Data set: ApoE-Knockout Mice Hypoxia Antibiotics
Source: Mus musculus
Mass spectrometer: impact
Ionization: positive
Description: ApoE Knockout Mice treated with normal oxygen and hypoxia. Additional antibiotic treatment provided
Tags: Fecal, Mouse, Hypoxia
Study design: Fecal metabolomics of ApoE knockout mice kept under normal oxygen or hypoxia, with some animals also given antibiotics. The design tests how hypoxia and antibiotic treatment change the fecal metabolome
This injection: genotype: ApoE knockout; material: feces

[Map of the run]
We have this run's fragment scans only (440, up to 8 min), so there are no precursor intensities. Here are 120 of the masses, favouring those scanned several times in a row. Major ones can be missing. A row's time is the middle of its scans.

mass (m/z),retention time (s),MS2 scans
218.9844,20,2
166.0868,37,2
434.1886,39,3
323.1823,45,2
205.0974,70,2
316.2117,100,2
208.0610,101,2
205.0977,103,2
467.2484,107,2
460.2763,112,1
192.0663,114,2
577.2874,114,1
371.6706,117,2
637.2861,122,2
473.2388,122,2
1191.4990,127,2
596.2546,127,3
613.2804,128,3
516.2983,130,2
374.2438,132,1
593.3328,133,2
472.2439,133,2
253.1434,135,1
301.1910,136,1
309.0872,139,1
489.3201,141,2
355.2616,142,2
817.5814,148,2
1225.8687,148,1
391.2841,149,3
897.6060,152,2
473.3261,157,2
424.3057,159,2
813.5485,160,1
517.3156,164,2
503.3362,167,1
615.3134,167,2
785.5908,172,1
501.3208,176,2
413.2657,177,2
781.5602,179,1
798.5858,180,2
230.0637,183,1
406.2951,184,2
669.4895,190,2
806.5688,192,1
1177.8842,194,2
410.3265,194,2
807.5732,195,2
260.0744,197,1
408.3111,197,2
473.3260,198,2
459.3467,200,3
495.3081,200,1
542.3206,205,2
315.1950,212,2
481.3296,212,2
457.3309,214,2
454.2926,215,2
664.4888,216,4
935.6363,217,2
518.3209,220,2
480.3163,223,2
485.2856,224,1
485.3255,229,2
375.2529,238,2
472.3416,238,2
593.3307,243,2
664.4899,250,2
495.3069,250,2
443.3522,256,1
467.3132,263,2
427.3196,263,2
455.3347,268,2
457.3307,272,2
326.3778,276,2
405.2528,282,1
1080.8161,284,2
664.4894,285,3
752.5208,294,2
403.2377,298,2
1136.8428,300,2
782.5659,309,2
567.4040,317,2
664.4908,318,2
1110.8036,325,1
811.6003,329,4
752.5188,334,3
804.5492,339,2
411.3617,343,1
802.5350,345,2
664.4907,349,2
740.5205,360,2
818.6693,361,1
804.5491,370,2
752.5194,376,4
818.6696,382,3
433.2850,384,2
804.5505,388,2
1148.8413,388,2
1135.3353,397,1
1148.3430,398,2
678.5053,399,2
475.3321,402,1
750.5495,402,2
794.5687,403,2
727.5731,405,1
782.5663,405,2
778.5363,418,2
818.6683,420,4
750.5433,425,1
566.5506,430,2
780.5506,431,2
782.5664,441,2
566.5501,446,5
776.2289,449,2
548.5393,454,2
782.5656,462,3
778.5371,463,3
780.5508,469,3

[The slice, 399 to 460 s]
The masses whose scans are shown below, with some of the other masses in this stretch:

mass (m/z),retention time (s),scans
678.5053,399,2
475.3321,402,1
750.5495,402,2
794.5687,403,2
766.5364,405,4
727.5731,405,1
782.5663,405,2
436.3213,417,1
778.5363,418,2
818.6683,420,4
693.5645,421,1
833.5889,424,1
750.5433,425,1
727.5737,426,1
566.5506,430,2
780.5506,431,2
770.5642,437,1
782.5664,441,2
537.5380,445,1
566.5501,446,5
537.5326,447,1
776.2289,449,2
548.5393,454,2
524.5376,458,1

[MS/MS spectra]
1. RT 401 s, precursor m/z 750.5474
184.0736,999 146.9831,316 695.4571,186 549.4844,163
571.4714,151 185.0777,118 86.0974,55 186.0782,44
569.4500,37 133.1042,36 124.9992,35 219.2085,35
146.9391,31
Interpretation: Likely formula C43H76NO7P ([M+H]+, ion C43H77NO7P+). Likely class: Glycerophospholipids.
Peaks: 86.0974 C5H12N+; 146.9831 C4H4O4P+; 184.0736 C5H15NO4P+; 571.4714 C37H63O4+

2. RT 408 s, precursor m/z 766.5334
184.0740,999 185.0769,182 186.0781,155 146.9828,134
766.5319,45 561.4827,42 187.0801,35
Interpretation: Likely formula C43H76NO8P ([M+H]+, ion C43H77NO8P+). Likely class: Glycerophospholipids.
Peaks: 184.0740 C5H15NO4P+; 766.5319 C43H77NO8P+ (precursor)

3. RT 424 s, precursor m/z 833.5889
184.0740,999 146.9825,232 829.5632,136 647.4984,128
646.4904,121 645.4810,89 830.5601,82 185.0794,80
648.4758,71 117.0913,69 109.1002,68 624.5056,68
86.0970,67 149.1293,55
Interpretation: A weak lead: PC 40:7, C48H82NO8P, [M+H]+. What was isolated is the M+1 isotope of that ion.

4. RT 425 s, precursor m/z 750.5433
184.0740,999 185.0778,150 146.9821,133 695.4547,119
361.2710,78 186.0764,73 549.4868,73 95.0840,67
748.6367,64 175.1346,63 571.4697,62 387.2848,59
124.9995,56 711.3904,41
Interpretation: Likely formula C43H76NO7P ([M+H]+, ion C43H77NO7P+). Likely class: Glycerophospholipids.
Peaks: 124.9995 C2H6O4P+; 175.1346 C9H19O3+; 184.0740 C5H15NO4P+; 186.0764 C8H12NO4+; 361.2710 C23H37O3+; 549.4868 C35H65O4+

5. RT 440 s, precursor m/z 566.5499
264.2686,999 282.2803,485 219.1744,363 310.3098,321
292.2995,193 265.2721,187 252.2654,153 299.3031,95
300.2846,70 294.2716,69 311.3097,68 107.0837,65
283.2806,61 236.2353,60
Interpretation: [M+H]+ of Cer 18:1;O2/18:0, C36H71NO3 (rule-based lipid annotation).
Peaks: 219.1744 C15H23O+; 264.2686 C18H34N+; 282.2803 C18H36NO+; 292.2995 C20H38N+; 310.3098 C20H40NO+

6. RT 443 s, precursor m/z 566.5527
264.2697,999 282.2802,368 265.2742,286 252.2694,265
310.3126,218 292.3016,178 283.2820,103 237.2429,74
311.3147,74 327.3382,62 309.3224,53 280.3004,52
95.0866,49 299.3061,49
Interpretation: Lipid: Cer 18:1;O2/18:0 (C36H71NO3, [M+H]+).
Peaks: 95.0866 C7H11+; 252.2694 C17H34N+; 264.2697 C18H34N+; 280.3004 C19H38N+; 282.2802 C18H36NO+; 292.3016 C20H38N+; 310.3126 C20H40NO+

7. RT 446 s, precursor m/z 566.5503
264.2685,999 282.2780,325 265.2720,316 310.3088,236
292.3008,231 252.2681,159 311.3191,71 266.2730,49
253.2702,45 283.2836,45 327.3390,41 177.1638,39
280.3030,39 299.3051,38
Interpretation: [M+H]+ of Cer 18:1;O2/18:0, C36H71NO3 (rule-based lipid annotation). Double-bond positions are not determined.
Peaks: 252.2681 C17H34N+; 264.2685 C18H34N+; 282.2780 C18H36NO+; 292.3008 C20H38N+; 310.3088 C20H40NO+

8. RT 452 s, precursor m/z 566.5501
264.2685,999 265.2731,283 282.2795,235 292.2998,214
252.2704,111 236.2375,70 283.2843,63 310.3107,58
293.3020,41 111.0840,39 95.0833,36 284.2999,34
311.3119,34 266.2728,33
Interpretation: ceramide; Cer 18:1;O2/18:0; C36H71NO3; [M+H]+. Double-bond positions are not determined.
Peaks: 236.2375 C16H30N+; 252.2704 C17H34N+; 264.2685 C18H34N+; 282.2795 C18H36NO+; 292.2998 C20H38N+; 310.3107 C20H40NO+

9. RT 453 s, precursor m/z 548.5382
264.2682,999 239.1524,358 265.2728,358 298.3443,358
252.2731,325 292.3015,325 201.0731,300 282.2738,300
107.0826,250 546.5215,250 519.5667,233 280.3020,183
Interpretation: Lipid: Cer 36:1;O2 (C36H71NO3, [M+H-H2O]+).
Peaks: 264.2682 C18H34N+; 280.3020 C19H38N+; 292.3015 C20H38N+

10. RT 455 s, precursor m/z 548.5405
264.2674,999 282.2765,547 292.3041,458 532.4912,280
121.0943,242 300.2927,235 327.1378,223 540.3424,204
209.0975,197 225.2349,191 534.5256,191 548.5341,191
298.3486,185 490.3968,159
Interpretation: ceramide; Cer 18:1;O2/18:0; C36H71NO3; [M+H-H2O]+.
Peaks: 264.2674 C18H34N+; 298.3486 C20H44N+; 300.2927 C18H38NO2+; 534.5256 C35H68NO2+

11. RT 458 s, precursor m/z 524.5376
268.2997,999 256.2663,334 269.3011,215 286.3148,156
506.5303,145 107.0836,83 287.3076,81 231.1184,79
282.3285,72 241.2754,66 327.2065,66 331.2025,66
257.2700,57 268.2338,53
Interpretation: Likely formula C34H69NO2 ([M+H]+, ion C34H70NO2+).
Peaks: 268.2997 C18H38N+; 506.5303 C34H68NO+

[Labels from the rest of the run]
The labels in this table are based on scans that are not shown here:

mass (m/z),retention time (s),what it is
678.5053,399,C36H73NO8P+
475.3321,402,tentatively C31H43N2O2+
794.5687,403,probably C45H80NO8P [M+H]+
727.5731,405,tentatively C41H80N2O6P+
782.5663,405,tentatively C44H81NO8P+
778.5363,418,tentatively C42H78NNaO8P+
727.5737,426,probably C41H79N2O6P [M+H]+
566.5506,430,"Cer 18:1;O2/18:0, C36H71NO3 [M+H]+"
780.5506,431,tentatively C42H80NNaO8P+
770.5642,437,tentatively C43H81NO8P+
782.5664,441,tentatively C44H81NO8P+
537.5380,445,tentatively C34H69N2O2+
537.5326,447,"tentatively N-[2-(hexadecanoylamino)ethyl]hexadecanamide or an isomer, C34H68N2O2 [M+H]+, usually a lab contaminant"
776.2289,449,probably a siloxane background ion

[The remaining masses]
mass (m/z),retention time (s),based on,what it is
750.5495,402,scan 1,probably C43H76NO7P [M+H]+
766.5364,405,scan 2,probably C43H76NO8P [M+H]+
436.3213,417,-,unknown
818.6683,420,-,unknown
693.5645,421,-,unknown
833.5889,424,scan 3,perhaps an isotope peak of C48H83NO8P+
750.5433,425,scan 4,probably C43H76NO7P [M+H]+
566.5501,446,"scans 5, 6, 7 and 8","Cer 18:1;O2/18:0, C36H71NO3 [M+H]+"
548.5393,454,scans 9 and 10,"Cer 36:1;O2, C36H71NO3 [M+H-H2O]+"
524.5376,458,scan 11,probably C34H69NO2 [M+H]+